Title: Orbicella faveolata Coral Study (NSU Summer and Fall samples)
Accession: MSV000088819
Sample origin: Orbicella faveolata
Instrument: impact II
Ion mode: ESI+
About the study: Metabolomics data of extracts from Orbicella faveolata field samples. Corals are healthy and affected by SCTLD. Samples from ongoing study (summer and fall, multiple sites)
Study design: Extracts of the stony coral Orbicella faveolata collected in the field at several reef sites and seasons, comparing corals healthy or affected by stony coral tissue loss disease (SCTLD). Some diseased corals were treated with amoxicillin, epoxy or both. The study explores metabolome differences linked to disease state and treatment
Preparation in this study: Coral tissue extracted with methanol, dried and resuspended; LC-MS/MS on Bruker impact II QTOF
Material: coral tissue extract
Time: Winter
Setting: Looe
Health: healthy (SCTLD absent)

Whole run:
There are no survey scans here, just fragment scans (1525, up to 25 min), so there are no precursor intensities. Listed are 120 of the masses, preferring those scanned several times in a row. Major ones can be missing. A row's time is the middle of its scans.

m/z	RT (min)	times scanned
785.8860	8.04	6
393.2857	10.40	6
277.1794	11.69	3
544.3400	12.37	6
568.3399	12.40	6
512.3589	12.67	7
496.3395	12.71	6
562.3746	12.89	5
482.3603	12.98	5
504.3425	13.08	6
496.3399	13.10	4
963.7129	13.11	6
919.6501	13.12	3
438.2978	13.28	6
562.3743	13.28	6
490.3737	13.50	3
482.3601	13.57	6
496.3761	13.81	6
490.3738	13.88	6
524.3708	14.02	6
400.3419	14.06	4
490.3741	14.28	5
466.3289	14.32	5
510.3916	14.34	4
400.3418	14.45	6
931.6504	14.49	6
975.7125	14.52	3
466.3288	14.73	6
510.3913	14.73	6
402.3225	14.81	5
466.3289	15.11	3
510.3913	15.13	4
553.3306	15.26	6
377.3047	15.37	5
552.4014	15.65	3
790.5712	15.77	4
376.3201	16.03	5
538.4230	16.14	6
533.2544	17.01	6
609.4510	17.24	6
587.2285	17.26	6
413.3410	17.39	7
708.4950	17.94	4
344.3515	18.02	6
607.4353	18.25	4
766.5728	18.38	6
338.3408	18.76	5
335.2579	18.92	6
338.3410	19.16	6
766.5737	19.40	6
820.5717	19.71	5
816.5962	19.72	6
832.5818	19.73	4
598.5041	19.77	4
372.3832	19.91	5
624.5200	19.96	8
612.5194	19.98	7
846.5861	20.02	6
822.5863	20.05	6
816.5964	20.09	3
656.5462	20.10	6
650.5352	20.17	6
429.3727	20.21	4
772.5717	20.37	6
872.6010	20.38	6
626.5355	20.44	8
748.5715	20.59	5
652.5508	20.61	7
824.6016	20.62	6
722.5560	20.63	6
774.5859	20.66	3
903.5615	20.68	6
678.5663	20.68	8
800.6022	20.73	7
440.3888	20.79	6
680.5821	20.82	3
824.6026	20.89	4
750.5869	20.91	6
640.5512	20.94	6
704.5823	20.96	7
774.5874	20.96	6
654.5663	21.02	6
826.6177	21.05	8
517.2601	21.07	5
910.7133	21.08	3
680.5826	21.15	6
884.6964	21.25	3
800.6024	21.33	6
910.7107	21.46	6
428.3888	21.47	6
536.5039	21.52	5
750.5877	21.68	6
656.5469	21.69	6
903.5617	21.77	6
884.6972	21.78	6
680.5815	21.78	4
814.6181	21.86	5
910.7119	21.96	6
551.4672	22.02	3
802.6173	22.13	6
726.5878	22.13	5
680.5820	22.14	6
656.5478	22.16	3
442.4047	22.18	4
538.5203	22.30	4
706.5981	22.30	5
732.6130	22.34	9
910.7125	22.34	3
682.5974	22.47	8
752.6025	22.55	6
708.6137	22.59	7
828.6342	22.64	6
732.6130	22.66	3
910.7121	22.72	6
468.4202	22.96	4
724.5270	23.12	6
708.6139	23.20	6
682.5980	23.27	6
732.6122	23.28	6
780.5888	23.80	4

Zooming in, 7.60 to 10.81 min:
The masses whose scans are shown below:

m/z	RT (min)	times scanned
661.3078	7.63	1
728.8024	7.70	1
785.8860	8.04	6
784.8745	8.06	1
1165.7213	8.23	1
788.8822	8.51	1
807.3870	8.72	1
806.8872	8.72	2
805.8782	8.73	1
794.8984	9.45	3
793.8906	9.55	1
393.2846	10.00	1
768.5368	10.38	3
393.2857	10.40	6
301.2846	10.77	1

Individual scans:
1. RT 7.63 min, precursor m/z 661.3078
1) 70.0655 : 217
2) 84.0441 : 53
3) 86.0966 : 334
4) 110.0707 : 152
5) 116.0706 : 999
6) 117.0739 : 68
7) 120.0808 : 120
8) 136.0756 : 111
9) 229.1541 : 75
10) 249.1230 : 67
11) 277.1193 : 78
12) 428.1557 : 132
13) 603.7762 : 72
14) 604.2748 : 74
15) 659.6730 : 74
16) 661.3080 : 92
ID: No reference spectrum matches. No confident formula. Fragments with one fitting formula: 136.0756 C8H10NO+, 120.0808 C8H10N+, 116.0706 C5H10NO2+, 110.0707 C5H8N3+, 86.0966 C5H12N+, 84.0441 C4H6NO+, 70.0655 C4H8N+. Commonly read as 110.0707 (histidine immonium), 86.0966 (leucine or isoleucine immonium), 70.0655 (proline immonium), though other structures fit.

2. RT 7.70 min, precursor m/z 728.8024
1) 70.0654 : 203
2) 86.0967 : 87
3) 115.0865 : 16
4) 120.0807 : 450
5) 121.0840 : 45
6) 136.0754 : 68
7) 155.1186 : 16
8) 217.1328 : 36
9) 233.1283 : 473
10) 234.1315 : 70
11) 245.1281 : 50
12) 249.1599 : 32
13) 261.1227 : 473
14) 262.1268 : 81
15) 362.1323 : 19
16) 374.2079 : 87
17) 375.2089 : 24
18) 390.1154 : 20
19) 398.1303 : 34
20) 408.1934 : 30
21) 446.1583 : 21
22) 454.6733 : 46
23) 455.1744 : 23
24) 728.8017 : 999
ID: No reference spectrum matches. No confident formula. Fragments with one fitting formula: 120.0807 C8H10N+, 86.0967 C5H12N+, 70.0654 C4H8N+. Commonly read as 120.0807 (phenylalanine immonium), 86.0967 (leucine or isoleucine immonium), 70.0654 (proline immonium), though other structures fit.

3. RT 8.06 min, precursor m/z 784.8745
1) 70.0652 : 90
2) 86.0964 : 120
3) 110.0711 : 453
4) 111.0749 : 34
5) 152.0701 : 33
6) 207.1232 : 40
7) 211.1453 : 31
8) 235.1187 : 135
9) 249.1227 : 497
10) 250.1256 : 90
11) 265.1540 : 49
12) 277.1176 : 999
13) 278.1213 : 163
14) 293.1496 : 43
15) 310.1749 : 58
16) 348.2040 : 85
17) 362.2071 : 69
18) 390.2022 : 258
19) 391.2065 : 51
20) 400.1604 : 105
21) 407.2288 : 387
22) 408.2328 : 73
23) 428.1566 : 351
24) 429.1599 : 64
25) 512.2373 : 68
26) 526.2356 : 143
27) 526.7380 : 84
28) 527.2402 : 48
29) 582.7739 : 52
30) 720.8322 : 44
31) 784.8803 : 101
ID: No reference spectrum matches. No confident formula. Fragments with one fitting formula: 110.0711 C5H8N3+, 86.0964 C5H12N+, 70.0652 C4H8N+. Commonly read as 110.0711 (histidine immonium), though other structures fit.

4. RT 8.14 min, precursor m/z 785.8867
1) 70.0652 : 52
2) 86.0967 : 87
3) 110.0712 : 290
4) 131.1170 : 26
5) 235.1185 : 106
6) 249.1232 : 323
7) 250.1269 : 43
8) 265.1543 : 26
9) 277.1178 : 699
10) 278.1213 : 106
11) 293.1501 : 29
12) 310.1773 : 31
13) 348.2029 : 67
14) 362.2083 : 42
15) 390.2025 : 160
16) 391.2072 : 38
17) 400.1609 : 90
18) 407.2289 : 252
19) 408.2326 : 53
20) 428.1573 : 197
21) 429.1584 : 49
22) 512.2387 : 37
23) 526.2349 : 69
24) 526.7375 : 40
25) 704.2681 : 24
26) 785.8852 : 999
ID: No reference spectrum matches. No confident formula. Fragments with one fitting formula: 110.0712 C5H8N3+, 86.0967 C5H12N+, 70.0652 C4H8N+. Commonly read as 110.0712 (histidine immonium), though other structures fit.

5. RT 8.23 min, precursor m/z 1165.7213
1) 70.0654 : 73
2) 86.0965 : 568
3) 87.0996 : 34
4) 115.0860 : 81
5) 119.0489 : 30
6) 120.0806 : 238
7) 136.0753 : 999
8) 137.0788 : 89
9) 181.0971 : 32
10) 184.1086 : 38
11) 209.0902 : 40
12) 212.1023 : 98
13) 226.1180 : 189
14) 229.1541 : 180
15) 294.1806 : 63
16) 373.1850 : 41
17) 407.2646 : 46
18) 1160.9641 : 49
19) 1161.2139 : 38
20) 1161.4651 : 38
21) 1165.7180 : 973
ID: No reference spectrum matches. No confident formula. Fragments with one fitting formula: 120.0806 C8H10N+, 115.0860 C5H11N2O+, 86.0965 C5H12N+, 70.0654 C4H8N+. Commonly read as 120.0806 (phenylalanine immonium), 86.0965 (leucine or isoleucine immonium), though other structures fit.

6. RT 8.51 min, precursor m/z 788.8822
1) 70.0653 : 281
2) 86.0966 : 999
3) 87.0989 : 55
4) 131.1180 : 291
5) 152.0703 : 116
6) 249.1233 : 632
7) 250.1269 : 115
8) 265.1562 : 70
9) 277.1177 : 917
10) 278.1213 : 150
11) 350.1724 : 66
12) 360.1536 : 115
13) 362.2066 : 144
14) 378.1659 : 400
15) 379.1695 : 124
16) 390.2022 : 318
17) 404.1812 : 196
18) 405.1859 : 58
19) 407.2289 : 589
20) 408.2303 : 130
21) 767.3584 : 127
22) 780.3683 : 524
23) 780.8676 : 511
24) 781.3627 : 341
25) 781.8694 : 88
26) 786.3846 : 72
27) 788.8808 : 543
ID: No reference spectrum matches. No confident formula. Fragments with one fitting formula: 131.1180 C6H15N2O+, 86.0966 C5H12N+, 70.0653 C4H8N+. Commonly read as 86.0966 (leucine or isoleucine immonium), 70.0653 (proline immonium), though other structures fit.

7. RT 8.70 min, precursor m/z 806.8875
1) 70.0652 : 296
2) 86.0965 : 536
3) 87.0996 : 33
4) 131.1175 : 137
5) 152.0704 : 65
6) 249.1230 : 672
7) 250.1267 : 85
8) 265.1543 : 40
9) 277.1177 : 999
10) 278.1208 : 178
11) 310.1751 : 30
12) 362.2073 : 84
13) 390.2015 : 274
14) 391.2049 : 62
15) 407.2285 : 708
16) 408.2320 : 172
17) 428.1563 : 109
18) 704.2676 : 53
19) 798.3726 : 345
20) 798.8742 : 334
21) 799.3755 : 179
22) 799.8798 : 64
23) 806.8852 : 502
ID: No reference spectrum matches. No confident formula. Fragments with one fitting formula: 86.0965 C5H12N+, 70.0652 C4H8N+. Commonly read as 86.0965 (leucine or isoleucine immonium), 70.0652 (proline immonium), though other structures fit.

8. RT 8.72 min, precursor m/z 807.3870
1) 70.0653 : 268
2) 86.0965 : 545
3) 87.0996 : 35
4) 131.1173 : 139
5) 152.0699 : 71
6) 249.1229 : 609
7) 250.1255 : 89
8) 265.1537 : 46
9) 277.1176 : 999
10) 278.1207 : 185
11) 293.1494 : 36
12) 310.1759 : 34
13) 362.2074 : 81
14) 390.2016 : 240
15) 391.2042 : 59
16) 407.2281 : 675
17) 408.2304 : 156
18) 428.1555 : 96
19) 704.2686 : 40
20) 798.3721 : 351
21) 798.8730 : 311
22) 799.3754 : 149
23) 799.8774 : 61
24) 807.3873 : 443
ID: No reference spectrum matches. No confident formula. Fragments with one fitting formula: 86.0965 C5H12N+, 70.0653 C4H8N+. Commonly read as 86.0965 (leucine or isoleucine immonium), 70.0653 (proline immonium), though other structures fit.

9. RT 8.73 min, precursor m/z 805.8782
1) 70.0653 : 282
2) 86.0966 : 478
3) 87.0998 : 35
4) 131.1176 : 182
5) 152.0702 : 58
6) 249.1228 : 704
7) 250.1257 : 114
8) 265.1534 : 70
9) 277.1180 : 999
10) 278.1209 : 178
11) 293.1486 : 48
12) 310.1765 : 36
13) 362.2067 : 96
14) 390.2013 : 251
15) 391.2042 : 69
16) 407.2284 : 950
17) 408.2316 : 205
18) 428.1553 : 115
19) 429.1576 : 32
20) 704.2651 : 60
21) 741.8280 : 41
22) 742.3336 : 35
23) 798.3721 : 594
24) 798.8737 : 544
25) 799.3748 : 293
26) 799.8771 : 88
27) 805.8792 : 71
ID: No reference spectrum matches. No confident formula. Fragments with one fitting formula: 86.0966 C5H12N+, 70.0653 C4H8N+. Commonly read as 86.0966 (leucine or isoleucine immonium), 70.0653 (proline immonium), though other structures fit.

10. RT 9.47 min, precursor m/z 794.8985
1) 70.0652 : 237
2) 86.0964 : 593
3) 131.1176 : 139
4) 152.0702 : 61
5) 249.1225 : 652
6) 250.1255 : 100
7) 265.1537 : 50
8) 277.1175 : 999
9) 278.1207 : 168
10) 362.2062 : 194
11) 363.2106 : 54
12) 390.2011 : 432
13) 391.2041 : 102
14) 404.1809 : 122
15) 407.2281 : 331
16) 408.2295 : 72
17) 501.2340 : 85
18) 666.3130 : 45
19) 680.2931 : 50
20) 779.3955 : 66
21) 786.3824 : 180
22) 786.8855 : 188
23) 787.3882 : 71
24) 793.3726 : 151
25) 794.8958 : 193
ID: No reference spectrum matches. No confident formula. Fragments with one fitting formula: 86.0964 C5H12N+, 70.0652 C4H8N+. Commonly read as 70.0652 (proline immonium), though other structures fit.

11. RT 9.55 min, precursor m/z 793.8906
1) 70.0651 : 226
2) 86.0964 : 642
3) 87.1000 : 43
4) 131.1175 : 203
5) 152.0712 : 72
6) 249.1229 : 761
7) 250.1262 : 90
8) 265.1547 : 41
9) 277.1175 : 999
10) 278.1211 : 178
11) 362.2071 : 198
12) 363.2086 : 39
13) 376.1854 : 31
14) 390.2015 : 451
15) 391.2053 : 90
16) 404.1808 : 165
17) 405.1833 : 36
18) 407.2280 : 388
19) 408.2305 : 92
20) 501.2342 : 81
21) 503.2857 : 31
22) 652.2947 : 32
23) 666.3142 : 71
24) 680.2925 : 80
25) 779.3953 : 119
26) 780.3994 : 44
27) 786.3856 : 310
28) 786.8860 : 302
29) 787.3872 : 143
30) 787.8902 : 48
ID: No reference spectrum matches. No confident formula. Fragments with one fitting formula: 152.0712 C8H10NO2+, 86.0964 C5H12N+, 70.0651 C4H8N+. Commonly read as 70.0651 (proline immonium), though other structures fit.

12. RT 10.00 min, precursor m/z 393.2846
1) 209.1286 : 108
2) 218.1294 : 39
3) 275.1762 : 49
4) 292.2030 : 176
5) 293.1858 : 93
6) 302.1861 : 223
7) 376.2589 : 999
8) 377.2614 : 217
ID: Tentatively CC(C)(C)C(=O)Nc1cc(NC(=O)C(C)(C)C)cc(NC(=O)C(C)(C)C)c1 (C21H33N3O3, [M+NH4]+).
Fragment ions:
209.1286 = C11H17N2O2+
275.1762 = C16H23N2O2+
292.2030 = C16H26N3O2+
293.1858 = C16H25N2O3+
376.2589 = C21H34N3O3+
Possible structures for C21H33N3O3 [M+NH4]+ (probability):
CC(C)(C)C(=O)Nc1cc(NC(=O)C(C)(C)C)cc(NC(=O)C(C)(C)C)c1 0.67
N-[3,5-bis(2-methylbutanoylamino)phenyl]-2-methylbutanamide, CCC(C)C(=O)Nc1cc(NC(=O)C(C)CC)cc(NC(=O)C(C)CC)c1 0.05
none of these 0.28

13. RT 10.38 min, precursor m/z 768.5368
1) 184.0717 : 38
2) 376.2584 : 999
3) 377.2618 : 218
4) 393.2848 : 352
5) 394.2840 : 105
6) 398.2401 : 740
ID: Tentatively CC(C)(C)C(=O)Nc1cc(NC(=O)C(C)(C)C)cc(NC(=O)C(C)(C)C)c1 (C21H33N3O3, [2M+NH4]+). Likely class: Benzene and substituted derivatives. Another ion of the same compound would help confirm this.
Fragment ions:
398.2401 = C18H32N5O5+

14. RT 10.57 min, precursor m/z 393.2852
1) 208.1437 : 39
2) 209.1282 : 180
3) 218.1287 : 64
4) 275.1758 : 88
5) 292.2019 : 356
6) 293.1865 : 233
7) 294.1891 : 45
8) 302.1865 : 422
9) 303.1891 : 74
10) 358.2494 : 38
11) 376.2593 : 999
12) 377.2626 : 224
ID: Elutes with scan 13, and together they fit one molecule, C21H33N3O3, as [2M+NH4]+ there and [M+NH4]+ here. Tentatively CC(C)(C)C(=O)Nc1cc(NC(=O)C(C)(C)C)cc(NC(=O)C(C)(C)C)c1 (C21H33N3O3, [M+NH4]+). Likely class: Benzene and substituted derivatives.
Fragment ions:
209.1282 = C11H17N2O2+
218.1287 = C12H16N3O+
275.1758 = C16H23N2O2+
292.2019 = C16H26N3O2+
293.1865 = C16H25N2O3+
302.1865 = C19H26O3+•
376.2593 = C21H34N3O3+
Possible structures for C21H33N3O3 [M+NH4]+ (probability):
CC(C)(C)C(=O)Nc1cc(NC(=O)C(C)(C)C)cc(NC(=O)C(C)(C)C)c1 0.66
N-[3,5-bis(2-methylbutanoylamino)phenyl]-2-methylbutanamide, CCC(C)C(=O)Nc1cc(NC(=O)C(C)CC)cc(NC(=O)C(C)CC)c1 0.05
none of these 0.29

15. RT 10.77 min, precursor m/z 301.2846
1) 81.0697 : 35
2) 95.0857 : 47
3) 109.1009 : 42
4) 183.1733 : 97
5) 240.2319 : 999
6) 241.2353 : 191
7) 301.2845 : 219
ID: Likely lauramidopropyl dimethylamine oxide, CCCCCCCCCCCC(=O)NCCC[N+](C)(C)[O-] or a close isomer (C17H36N2O2, [M+H]+). Likely class: Fatty Acyls.
Fragment ions:
95.0857 = C7H11+
109.1009 = C8H13+
240.2319 = C15H30NO+
301.2845 = precursor

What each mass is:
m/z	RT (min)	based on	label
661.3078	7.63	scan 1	no label
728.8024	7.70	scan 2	no label
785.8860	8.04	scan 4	no label
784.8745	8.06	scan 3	no label
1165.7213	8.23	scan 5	no label
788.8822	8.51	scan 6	no label
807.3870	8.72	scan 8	no label
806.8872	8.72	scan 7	no label
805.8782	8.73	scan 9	no label
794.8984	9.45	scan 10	no label
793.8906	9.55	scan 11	no label
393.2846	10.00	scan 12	tentatively CC(C)(C)C(=O)Nc1cc(NC(=O)C(C)(C)C)cc(NC(=O)C(C)(C)C)c1, C21H33N3O3 [M+NH4]+, usually a lab contaminant
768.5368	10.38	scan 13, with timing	probably [2M+NH4]+ of the molecule that gives 393.2857 (C21H33N3O3), usually a lab contaminant
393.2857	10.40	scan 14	tentatively CC(C)(C)C(=O)Nc1cc(NC(=O)C(C)(C)C)cc(NC(=O)C(C)(C)C)c1, C21H33N3O3 [M+NH4]+, usually a lab contaminant
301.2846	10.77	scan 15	likely lauramidopropyl dimethylamine oxide or an isomer, C17H36N2O2 [M+H]+, usually a lab contaminant

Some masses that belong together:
- At 10.40 min, 2 masses probably come from one molecule, tentatively CC(C)(C)C(=O)Nc1cc(NC(=O)C(C)(C)C)cc(NC(=O)C(C)(C)C)c1 (C21H33N3O3), usually a lab contaminant: 393.2857 [M+NH4]+ and 768.5368 [2M+NH4]+.